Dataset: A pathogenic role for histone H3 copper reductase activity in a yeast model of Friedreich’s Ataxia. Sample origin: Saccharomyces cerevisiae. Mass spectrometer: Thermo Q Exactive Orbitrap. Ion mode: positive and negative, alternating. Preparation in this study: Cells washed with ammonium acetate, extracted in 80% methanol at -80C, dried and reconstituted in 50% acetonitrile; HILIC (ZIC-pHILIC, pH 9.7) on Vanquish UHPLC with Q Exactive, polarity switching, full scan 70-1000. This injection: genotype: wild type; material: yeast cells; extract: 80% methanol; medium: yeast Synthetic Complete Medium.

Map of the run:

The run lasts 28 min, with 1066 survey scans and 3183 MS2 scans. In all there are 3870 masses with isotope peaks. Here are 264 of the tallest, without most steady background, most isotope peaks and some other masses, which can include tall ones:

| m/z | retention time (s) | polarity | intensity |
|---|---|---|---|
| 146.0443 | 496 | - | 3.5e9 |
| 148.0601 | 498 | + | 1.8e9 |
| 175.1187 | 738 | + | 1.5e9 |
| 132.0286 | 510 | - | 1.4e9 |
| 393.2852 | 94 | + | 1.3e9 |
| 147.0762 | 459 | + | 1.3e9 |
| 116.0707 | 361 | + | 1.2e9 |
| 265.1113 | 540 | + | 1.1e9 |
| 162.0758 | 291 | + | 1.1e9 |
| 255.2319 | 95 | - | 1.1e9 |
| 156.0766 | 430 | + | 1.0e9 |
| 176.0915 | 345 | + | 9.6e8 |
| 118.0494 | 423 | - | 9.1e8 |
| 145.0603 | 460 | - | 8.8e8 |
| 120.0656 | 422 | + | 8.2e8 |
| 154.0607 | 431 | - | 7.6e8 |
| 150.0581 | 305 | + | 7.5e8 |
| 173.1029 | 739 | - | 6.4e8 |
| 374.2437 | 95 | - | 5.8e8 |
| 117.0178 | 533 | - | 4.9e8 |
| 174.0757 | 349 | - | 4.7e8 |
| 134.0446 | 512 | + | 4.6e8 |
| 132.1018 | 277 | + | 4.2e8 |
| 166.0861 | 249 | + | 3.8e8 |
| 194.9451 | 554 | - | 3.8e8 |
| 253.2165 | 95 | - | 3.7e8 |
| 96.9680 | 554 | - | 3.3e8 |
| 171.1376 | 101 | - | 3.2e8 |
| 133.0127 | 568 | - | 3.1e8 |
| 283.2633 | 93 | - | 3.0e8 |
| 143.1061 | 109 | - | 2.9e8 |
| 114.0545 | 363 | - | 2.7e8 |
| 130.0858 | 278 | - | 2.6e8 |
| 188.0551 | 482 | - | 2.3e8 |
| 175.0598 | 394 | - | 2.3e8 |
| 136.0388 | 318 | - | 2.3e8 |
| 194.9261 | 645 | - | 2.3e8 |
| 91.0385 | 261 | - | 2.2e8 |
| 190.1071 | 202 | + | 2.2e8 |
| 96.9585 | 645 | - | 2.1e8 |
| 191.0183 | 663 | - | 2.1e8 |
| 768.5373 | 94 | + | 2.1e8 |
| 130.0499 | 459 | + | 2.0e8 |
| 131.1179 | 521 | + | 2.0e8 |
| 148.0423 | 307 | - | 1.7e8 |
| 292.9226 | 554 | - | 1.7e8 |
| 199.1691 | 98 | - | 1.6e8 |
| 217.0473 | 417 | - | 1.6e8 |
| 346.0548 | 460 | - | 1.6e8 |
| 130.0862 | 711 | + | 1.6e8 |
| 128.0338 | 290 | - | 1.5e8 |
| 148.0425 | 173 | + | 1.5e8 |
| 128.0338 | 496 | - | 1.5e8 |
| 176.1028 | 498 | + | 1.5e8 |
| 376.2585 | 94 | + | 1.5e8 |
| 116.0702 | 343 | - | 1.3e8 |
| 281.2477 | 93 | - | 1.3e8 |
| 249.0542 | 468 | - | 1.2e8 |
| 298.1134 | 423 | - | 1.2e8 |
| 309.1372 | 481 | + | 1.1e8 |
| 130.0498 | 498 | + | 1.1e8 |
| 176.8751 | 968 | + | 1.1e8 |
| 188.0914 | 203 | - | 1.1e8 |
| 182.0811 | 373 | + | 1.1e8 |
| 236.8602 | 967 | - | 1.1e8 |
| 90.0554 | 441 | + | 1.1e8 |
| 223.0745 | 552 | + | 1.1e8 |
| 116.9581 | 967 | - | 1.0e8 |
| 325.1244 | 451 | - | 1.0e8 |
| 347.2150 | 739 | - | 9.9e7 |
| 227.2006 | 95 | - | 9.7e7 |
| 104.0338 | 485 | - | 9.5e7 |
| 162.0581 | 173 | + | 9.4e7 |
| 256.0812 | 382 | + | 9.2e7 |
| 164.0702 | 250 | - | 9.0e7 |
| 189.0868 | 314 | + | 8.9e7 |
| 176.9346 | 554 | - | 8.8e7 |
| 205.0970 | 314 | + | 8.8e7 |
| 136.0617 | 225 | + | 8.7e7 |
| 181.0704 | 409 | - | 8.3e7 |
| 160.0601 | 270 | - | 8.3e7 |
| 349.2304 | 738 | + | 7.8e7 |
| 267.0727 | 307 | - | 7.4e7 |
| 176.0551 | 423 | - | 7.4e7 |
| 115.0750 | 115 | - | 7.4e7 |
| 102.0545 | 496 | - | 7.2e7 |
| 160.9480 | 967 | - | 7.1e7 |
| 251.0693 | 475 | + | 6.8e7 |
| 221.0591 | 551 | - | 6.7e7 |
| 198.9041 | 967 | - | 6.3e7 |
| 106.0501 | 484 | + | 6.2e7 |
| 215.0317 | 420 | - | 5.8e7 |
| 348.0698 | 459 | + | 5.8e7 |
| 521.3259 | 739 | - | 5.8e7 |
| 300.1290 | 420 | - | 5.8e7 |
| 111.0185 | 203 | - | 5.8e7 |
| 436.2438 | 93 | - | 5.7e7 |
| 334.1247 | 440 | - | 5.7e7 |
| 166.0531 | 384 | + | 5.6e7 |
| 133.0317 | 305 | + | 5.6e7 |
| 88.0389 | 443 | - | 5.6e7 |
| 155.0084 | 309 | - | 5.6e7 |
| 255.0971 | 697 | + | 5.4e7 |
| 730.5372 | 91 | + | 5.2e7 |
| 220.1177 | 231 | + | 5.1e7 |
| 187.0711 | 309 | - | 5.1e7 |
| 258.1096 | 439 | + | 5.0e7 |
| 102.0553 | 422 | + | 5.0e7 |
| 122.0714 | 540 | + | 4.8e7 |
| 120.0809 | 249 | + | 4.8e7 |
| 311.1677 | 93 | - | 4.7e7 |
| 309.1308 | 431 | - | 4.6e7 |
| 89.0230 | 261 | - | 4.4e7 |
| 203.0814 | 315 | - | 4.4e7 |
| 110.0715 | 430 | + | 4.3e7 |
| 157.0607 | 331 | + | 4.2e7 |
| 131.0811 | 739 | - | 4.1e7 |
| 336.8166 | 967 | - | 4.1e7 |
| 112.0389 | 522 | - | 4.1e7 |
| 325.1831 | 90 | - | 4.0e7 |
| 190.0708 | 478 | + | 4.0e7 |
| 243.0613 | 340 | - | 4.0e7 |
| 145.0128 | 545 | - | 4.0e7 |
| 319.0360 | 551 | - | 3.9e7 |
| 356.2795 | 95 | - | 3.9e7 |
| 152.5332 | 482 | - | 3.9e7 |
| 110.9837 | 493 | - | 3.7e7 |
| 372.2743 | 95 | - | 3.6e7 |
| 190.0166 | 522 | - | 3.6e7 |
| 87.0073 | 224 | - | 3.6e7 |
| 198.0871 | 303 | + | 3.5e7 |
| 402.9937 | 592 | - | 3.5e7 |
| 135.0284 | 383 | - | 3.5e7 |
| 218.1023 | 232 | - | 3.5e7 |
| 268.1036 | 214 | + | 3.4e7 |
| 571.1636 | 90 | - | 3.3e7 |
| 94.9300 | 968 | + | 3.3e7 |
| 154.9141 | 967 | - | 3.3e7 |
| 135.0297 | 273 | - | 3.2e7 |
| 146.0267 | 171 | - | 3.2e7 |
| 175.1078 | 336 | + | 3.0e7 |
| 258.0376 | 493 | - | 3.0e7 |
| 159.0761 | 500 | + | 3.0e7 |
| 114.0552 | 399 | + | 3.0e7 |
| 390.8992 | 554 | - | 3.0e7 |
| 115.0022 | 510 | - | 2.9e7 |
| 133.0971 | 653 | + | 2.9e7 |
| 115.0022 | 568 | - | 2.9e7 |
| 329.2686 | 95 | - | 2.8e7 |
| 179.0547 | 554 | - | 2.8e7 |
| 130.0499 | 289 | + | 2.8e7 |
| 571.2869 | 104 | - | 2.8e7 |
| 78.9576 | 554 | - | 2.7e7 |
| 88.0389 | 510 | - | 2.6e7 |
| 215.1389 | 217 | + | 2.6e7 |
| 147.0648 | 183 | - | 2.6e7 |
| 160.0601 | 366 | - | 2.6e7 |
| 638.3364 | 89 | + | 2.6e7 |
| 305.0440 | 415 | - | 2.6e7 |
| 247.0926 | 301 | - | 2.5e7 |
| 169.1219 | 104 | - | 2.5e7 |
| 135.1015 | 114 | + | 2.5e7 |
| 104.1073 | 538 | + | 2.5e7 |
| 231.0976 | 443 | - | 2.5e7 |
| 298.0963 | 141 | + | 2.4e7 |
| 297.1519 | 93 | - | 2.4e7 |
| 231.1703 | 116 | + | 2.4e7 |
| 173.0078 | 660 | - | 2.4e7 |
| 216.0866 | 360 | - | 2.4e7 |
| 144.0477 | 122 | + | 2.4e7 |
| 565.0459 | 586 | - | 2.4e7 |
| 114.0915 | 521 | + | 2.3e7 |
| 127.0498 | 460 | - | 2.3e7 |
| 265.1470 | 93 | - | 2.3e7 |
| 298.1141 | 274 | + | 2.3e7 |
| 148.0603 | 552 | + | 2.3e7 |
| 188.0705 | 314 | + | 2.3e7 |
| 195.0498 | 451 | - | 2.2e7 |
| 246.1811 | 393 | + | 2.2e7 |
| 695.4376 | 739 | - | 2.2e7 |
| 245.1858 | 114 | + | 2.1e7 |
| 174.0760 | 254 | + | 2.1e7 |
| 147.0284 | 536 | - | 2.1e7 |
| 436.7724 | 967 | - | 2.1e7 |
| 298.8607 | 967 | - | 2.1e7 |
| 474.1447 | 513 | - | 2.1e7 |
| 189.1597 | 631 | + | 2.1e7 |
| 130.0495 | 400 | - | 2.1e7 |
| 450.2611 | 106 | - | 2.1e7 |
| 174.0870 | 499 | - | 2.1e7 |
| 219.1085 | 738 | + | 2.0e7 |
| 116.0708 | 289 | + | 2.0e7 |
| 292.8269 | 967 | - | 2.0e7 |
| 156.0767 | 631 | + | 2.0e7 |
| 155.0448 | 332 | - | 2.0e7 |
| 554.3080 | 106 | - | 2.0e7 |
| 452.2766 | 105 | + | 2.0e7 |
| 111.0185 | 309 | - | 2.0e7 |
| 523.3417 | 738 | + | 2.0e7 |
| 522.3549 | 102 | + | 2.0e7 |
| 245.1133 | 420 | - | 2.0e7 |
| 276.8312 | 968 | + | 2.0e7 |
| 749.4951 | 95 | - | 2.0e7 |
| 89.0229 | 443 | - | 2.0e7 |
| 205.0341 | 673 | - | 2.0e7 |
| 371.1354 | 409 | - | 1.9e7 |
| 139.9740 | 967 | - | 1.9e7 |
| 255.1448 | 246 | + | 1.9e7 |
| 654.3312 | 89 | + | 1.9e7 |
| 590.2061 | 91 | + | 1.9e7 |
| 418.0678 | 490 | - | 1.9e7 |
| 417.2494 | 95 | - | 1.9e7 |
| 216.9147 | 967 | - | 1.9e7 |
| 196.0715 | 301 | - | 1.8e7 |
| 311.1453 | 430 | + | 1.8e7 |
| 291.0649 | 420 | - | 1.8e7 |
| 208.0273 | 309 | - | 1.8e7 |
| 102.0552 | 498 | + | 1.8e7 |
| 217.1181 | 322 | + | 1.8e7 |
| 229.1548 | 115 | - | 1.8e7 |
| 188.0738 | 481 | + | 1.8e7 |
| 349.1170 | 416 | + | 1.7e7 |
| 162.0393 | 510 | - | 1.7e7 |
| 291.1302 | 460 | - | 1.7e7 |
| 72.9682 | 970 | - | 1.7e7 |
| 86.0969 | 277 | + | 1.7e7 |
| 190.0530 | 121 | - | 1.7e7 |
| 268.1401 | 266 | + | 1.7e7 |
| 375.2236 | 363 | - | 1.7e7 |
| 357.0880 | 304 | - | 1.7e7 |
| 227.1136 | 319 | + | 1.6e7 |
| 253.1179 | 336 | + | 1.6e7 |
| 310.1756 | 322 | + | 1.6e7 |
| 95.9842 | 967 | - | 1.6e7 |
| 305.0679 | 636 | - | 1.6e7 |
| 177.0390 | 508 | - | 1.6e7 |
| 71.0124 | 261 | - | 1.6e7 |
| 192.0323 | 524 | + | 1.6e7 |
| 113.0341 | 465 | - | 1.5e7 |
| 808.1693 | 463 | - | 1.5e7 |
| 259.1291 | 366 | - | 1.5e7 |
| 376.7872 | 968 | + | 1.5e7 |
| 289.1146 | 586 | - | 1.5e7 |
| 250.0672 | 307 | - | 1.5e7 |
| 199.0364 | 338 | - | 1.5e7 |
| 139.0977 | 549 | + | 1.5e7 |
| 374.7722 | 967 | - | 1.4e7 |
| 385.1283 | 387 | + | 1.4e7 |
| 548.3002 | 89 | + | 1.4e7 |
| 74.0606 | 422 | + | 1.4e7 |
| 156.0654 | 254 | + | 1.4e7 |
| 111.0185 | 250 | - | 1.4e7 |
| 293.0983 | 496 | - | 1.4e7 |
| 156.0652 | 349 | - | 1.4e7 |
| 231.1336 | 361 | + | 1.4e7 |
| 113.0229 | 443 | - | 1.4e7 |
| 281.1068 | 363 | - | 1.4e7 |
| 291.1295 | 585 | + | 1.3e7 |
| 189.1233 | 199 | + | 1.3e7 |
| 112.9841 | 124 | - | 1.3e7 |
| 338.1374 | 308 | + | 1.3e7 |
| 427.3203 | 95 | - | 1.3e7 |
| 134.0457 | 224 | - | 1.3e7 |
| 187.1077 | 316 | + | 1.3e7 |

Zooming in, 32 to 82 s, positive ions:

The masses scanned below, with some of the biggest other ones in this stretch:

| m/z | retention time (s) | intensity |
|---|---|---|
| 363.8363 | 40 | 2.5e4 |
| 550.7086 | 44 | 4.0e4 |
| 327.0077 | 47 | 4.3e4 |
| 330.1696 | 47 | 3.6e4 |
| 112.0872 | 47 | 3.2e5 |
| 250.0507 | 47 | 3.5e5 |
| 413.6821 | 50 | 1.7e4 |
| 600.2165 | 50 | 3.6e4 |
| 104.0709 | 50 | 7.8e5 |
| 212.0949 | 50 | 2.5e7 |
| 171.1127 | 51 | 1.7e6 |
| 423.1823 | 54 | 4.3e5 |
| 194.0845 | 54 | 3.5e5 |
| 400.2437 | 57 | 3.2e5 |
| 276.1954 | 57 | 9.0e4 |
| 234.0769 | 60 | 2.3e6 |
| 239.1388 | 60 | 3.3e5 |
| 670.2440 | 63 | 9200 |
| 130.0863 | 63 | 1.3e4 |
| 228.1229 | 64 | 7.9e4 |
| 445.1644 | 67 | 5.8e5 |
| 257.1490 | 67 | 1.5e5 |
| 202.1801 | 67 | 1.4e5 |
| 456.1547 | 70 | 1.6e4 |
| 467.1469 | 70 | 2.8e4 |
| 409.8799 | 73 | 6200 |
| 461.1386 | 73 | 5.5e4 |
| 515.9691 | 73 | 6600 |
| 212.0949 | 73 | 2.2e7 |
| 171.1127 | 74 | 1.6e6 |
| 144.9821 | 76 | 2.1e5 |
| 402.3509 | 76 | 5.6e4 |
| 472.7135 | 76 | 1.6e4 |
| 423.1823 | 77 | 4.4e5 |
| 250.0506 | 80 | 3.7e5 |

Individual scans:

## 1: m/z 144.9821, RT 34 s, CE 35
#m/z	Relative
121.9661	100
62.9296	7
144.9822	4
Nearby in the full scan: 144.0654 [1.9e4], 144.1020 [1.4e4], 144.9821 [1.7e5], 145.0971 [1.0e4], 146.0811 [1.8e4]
Ion formula probably C2H7ClO3P+. This spectrum alone may not be enough to confirm it. Some main peaks are unassigned, so the spectrum may be mixed.

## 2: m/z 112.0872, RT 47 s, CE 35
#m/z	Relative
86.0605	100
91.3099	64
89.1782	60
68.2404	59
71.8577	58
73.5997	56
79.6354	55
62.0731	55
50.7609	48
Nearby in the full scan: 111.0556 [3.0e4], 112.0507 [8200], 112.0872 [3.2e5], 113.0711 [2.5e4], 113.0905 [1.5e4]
Ion formula C5H10N3+; adduct and structure open. This scan alone may not settle the call. Some main peaks are unassigned, so the spectrum may be mixed.

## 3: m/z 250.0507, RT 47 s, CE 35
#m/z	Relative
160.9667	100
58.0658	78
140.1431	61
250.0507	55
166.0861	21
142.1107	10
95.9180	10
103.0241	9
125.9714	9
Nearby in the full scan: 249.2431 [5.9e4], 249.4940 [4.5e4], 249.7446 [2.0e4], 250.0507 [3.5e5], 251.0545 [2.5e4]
Ion formula C7H17KNO4S+; adduct and structure open. This ion alone may not settle the call. Confidence 0.96.
Peak formulas, by exact mass: 58.0658 C3H8N+; 160.9667 C3H6KO3S+ loss of C4H11NO; 250.0507 C7H17KNO4S+ precursor

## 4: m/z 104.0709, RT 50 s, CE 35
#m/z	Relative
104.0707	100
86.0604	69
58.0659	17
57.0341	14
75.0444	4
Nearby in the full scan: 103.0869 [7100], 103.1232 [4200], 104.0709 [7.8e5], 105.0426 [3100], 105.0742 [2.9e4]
[M+H]+ of C4H9NO2; a weak lead is 3-aminoisobutanoic acid, CC(CN)C(=O)O or something close to it. Confidence 0.70.
Chance of each structure for C4H9NO2 [M+H]+: 3-aminoisobutanoic acid, CC(CN)C(=O)O (0.40); none of these (0.60)
Peak formulas, by exact mass: 57.0341 C3H5O+ loss of CH5NO; 58.0659 C3H8N+ loss of CH2O2; 75.0444 C3H7O2+ loss of CH3N; 86.0604 C4H8NO+ loss of H2O; 104.0707 C4H10NO2+ precursor

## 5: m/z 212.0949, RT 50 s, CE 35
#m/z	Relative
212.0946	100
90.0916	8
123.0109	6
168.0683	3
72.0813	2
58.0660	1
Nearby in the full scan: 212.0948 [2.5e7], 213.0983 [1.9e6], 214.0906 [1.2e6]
Ion formula C7H18NO4S+; adduct and structure open. Confidence 1.00. Likely class: Organic sulfonic acids and derivatives.
Peak formulas, by exact mass: 58.0660 C3H8N+; 72.0813 C4H10N+; 90.0916 C4H12NO+; 123.0109 C3H7O3S+ loss of C4H11NO; 168.0683 C5H14NO3S+ loss of C2H4O; 212.0946 C7H18NO4S+ precursor

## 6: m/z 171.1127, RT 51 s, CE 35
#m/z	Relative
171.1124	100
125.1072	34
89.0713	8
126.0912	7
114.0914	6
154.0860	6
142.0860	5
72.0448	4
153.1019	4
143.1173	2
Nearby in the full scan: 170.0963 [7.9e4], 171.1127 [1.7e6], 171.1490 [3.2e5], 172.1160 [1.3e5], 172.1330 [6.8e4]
Ion formula C8H15N2O2+; adduct and structure open. Confidence 0.99.
Peak formulas, by exact mass: 72.0448 C3H6NO+ loss of C5H9NO; 89.0713 C3H9N2O+ loss of C5H6O; 114.0914 C6H12NO+ loss of C2H3NO; 125.1072 C7H13N2+ loss of CH2O2; 126.0912 C7H12NO+ loss of CH3NO; 142.0860 C7H12NO2+ loss of CH3N; 143.1173 C7H15N2O+ loss of CO; 153.1019 C8H13N2O+ loss of H2O; 154.0860 C8H12NO2+ loss of NH3; 171.1124 C8H15N2O2+ precursor

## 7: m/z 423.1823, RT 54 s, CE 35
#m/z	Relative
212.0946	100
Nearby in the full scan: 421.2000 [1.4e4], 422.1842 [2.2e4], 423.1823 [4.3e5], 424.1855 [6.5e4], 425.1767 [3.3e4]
Ion formula probably C14H35N2O8S2+. Confidence 0.82.
Peak formulas, by exact mass: 212.0946 C7H18NO4S+

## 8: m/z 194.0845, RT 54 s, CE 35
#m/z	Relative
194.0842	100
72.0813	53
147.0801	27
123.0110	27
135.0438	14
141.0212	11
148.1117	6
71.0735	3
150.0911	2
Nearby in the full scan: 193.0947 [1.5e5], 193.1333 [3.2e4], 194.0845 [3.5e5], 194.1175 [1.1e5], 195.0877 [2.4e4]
[M+H-H2O]+ of C7H17NO4S; a weak lead is 3-[2-hydroxypropyl(methyl)amino]propane-1-sulfonic acid, CC(O)CN(C)CCCS(=O)(=O)O or something close to it. Confidence 0.50.
Chance of each structure for C7H17NO4S [M+H-H2O]+: 3-[2-hydroxypropyl(methyl)amino]propane-1-sulfonic acid, CC(O)CN(C)CCCS(=O)(=O)O (0.27); C[N+](C)(CCO)CCCS(=O)(=O)[O-] (0.03); none of these (0.70)
Peak formulas, by exact mass: 72.0813 C4H10N+; 123.0110 C3H7O3S+ loss of C4H9N; 194.0842 C7H16NO3S+ precursor

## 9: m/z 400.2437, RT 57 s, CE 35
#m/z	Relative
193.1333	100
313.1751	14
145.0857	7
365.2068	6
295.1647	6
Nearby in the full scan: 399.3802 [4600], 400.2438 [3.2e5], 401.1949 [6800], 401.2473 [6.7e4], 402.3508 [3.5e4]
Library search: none. Ranked ion formulas (unconfirmed): C19H34N3O6+ 0.69. The first would be C19H33N3O6 as [M+H]+. Under C19H34N3O6+: fragment formulas: 365.2068 C19H29N2O5+, 313.1751 C15H25N2O5+, 295.1647 C15H23N2O4+, 193.1333 C11H17N2O+, 145.0857 C7H13O3+.

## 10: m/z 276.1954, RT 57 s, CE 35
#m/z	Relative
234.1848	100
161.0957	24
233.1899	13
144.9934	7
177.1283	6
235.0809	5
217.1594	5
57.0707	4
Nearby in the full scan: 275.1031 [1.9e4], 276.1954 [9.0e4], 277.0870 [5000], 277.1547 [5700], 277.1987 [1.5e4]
Ion formula C17H26NO2+; adduct and structure open. Confidence 0.93.
Chance of each structure for C17H25NO2 [M+H]+: CC(C)(C)c1cc(C2CC(=O)N2)cc(C(C)(C)C)c1O (in silico) (0.10); 3-(3,5-ditert-butyl-2-hydroxyphenyl)prop-2-enamide, CC(C)(C)c1cc(C=CC(N)=O)c(O)c(C(C)(C)C)c1 (0.03); none of these (0.87)
Peak formulas, by exact mass: 57.0707 C4H9+; 161.0957 C11H13O+; 177.1283 C12H17O+ loss of C5H9NO; 217.1594 C15H21O+ loss of C2H5NO; 233.1899 C16H25O+ loss of HNCO; 234.1848 C15H24NO+ loss of C2H2O

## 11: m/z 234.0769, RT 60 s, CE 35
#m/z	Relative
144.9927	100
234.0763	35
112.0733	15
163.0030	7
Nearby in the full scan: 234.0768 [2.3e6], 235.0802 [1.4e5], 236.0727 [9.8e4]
Likely formula C7H17NO4S ([M+Na]+, ion C7H17NNaO4S+). Confidence 0.88. Likely class: Organic sulfonic acids and derivatives.
Chance of each structure for C7H17NO4S [M+Na]+: C[N+](C)(CCO)CCCS(=O)(=O)[O-] (0.33); none of these (0.67)
Peak formulas, by exact mass: 112.0733 C4H11NNaO+; 144.9927 C3H6NaO3S+ loss of C4H11NO; 163.0030 C3H8NaO4S+ loss of C4H9N; 234.0763 C7H17NNaO4S+ precursor

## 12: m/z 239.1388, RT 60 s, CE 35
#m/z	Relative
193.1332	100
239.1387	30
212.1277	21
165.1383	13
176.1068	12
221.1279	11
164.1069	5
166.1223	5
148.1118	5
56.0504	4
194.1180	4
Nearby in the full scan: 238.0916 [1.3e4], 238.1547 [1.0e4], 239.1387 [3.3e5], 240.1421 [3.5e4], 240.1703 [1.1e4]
Ion formula C12H19N2O3+; adduct and structure open. Confidence 0.98. Likely class: Carboxylic acids and derivatives.
Chance of each structure for C12H18N2O3 [M+H]+: O=C(O)C1C2CNCC(C2)C2CCCC(=O)N21 (0.04); 2-amino-6-(2-formyl-5-methylpyrrol-1-yl)hexanoic acid, Cc1ccc(C=O)n1CCCCC(N)C(=O)O (in silico) (0.04); O=C(O)C1CC2(CN1)CC1(CCCC1)NC2=O (0.03); none of these (0.89)
Peak formulas, by exact mass: 56.0504 C3H6N+; 148.1118 C10H14N+ loss of C2H5NO3; 164.1069 C10H14NO+ loss of C2H5NO2; 165.1383 C10H17N2+ loss of C2H2O3; 166.1223 C10H16NO+ loss of C2H3NO2; 176.1068 C11H14NO+ loss of CH5NO2; 193.1332 C11H17N2O+ loss of CH2O2; 194.1180 C11H16NO2+ loss of CH3NO; 212.1277 C11H18NO3+ loss of HCN; 221.1279 C12H17N2O2+ loss of H2O; 239.1387 C12H19N2O3+ precursor

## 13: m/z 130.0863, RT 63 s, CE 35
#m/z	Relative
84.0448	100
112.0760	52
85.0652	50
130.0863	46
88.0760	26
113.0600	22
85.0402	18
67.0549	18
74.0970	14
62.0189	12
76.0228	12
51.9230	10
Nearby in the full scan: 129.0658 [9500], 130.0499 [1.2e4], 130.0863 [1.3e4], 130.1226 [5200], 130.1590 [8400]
Likely formula C6H11NO2 ([M+H]+, ion C6H12NO2+). Confidence 1.00.
Peak formulas, by exact mass: 67.0549 C5H7+ loss of CH5NO2; 74.0970 C4H12N+ loss of C2O2; 84.0448 C4H6NO+ loss of C2H6O; 85.0652 C5H9O+ loss of CH3NO; 88.0760 C4H10NO+ loss of C2H2O; 112.0760 C6H10NO+ loss of H2O; 113.0600 C6H9O2+ loss of NH3; 130.0863 C6H12NO2+ precursor

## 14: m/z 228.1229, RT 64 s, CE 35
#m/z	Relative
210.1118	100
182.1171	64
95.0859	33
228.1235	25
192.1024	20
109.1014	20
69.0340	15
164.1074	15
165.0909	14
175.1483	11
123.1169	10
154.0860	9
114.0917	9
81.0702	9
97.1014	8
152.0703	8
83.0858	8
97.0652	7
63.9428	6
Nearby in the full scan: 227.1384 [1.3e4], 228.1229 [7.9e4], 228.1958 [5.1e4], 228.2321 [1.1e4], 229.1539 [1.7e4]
Ion formula C11H18NO4+; adduct and structure open. Confidence 1.00.
Peak formulas, by exact mass: 69.0340 C4H5O+; 81.0702 C6H9+; 83.0858 C6H11+; 95.0859 C7H11+; 97.0652 C6H9O+; 97.1014 C7H13+; 109.1014 C8H13+; 114.0917 C6H12NO+; 123.1169 C9H15+; 152.0703 C8H10NO2+ loss of C3H8O2; 154.0860 C8H12NO2+ loss of C3H6O2; 164.1074 C10H14NO+ loss of CH2O2 + H2O; 165.0909 C10H13O2+ loss of CH5NO2; 182.1171 C10H16NO2+ loss of CH2O2; 192.1024 C11H14NO2+ loss of 2 H2O; 210.1118 C11H16NO3+ loss of H2O; 228.1235 C11H18NO4+ precursor

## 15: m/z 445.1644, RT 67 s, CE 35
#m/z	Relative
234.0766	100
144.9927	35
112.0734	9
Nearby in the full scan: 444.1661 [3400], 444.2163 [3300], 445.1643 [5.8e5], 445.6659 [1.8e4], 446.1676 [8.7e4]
Ion formula probably C14H34N2NaO8S2+. Confidence 0.69.
Peak formulas, by exact mass: 112.0734 C4H11NNaO+

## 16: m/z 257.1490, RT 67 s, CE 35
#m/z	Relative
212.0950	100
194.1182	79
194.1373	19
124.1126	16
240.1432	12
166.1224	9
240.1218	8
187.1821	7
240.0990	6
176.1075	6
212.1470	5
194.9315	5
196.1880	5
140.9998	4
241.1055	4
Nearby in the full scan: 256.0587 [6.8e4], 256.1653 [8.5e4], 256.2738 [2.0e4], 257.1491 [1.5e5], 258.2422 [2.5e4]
Ion formula probably C12H21N2O4+. This spectrum alone may not be enough to confirm it.

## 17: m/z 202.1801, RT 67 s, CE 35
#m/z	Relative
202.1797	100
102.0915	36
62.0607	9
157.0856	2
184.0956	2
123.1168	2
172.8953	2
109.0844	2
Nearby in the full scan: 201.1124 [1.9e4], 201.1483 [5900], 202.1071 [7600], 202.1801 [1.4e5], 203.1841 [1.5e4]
[M+H]+ of C11H23NO2; a weak lead is 4-Hydroxy-1-(2-hydroxyethyl)-2,2,6,6-tetramethylpiperidine, CC1(C)CC(O)CC(C)(C)N1CCO or something close to it. Confidence 0.52. Likely class: Piperidines.
Chance of each structure for C11H23NO2 [M+H]+: 4-Hydroxy-1-(2-hydroxyethyl)-2,2,6,6-tetramethylpiperidine, CC1(C)CC(O)CC(C)(C)N1CCO (0.39); 1-(2-hydroxyethyl)-2,2,5,6-tetramethylpiperidin-4-ol, CC1C(O)CC(C)(C)N(CCO)C1C (0.04); 1-(2-hydroxyethyl)-2,2,5,5-tetramethylpiperidin-4-ol, CC1(C)CN(CCO)C(C)(C)CC1O (0.04); none of these (0.53)
Peak formulas, by exact mass: 62.0607 C2H8NO+; 102.0915 C5H12NO+; 123.1168 C9H15+; 202.1797 C11H24NO2+ precursor

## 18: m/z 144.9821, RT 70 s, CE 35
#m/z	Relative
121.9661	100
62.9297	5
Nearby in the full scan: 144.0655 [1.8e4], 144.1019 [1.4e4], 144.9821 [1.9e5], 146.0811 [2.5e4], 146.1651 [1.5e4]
Reads as inorganic or metal-containing ion. Confidence 0.80.

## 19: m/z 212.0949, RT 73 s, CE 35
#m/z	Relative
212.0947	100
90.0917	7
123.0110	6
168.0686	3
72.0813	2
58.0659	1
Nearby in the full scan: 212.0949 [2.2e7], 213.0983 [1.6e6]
Ion formula C7H18NO4S+; adduct and structure open. Confidence 1.00. Likely class: Organic sulfonic acids and derivatives.
Peak formulas, by exact mass: 58.0659 C3H8N+; 72.0813 C4H10N+; 90.0917 C4H12NO+; 123.0110 C3H7O3S+ loss of C4H11NO; 168.0686 C5H14NO3S+ loss of C2H4O; 212.0947 C7H18NO4S+ precursor

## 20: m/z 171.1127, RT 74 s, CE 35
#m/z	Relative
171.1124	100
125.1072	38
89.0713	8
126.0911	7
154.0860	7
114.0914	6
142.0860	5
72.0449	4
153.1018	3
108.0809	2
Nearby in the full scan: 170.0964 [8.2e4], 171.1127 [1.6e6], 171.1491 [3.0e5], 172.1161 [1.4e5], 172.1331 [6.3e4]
Ion formula C8H15N2O2+; adduct and structure open. Confidence 0.99.
Peak formulas, by exact mass: 72.0449 C3H6NO+ loss of C5H9NO; 89.0713 C3H9N2O+ loss of C5H6O; 108.0809 C7H10N+ loss of CH5NO2; 114.0914 C6H12NO+ loss of C2H3NO; 125.1072 C7H13N2+ loss of CH2O2; 126.0911 C7H12NO+ loss of CH3NO; 142.0860 C7H12NO2+ loss of CH3N; 153.1018 C8H13N2O+ loss of H2O; 154.0860 C8H12NO2+ loss of NH3; 171.1124 C8H15N2O2+ precursor

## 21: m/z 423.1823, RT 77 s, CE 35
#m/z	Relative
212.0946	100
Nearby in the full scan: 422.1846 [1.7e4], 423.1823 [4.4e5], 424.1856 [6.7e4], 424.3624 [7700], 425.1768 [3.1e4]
Ion formula C14H35N2O8S2+; adduct and structure open. This ion alone may not settle the call. Confidence 0.98.
Peak formulas, by exact mass: 212.0946 C7H18NO4S+

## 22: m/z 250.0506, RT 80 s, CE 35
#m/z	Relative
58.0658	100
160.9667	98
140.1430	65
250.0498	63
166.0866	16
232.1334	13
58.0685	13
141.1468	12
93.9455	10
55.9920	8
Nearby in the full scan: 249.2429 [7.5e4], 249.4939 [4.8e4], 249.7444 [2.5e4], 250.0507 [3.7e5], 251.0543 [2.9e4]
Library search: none. No confident formula. Small ions: 58.0658 C3H8N+.

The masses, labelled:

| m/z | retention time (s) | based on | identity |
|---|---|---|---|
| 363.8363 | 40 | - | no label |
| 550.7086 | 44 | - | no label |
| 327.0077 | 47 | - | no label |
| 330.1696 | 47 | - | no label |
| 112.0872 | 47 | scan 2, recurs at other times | probably C5H10N3+ (the spectrum may be mixed) (perhaps background, or a peak's tail) |
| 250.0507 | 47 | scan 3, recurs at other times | probably C7H17KNO4S+ (perhaps background, or a peak's tail) |
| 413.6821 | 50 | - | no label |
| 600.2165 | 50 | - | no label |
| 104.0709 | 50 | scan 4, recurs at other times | tentatively 3-aminoisobutanoic acid or an isomer, C4H9NO2 [M+H]+ (perhaps background, or a peak's tail) |
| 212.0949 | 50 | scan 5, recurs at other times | C7H18NO4S+ (perhaps background, or a peak's tail) |
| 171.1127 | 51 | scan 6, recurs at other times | C8H15N2O2+ (perhaps background, or a peak's tail) |
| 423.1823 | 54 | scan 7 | tentatively C14H35N2O8S2+ |
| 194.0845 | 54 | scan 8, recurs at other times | tentatively 3-[2-hydroxypropyl(methyl)amino]propane-1-sulfonic acid or an isomer, C7H17NO4S [M+H-H2O]+, usually a lab contaminant (perhaps background, or a peak's tail) |
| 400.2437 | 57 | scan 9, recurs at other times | no label (perhaps background, or a peak's tail) |
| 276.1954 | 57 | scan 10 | C17H26NO2+ |
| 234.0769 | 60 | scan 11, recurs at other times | probably C7H17NO4S [M+Na]+ (perhaps background, or a peak's tail) |
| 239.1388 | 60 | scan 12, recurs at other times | C12H19N2O3+ (perhaps background, or a peak's tail) |
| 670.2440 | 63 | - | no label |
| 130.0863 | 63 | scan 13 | probably C6H11NO2 [M+H]+ |
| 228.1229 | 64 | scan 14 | C11H18NO4+ |
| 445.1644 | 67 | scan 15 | tentatively C14H34N2NaO8S2+ |
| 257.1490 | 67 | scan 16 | tentatively C12H21N2O4+ |
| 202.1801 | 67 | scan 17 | tentatively 4-Hydroxy-1-(2-hydroxyethyl)-2,2,6,6-tetramethylpiperidine or an isomer, C11H23NO2 [M+H]+, usually a lab contaminant |
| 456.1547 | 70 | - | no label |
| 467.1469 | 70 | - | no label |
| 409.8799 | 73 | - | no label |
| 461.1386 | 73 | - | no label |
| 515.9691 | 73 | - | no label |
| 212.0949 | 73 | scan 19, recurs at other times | C7H18NO4S+ (perhaps background, or a peak's tail) |
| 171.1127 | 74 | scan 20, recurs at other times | C8H15N2O2+ (perhaps background, or a peak's tail) |
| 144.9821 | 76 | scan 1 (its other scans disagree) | tentatively C2H7ClO3P+ (the spectrum may be mixed) |
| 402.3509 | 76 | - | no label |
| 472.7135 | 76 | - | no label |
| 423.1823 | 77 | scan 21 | probably C14H35N2O8S2+ |
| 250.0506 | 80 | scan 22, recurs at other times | no label (perhaps background, or a peak's tail) |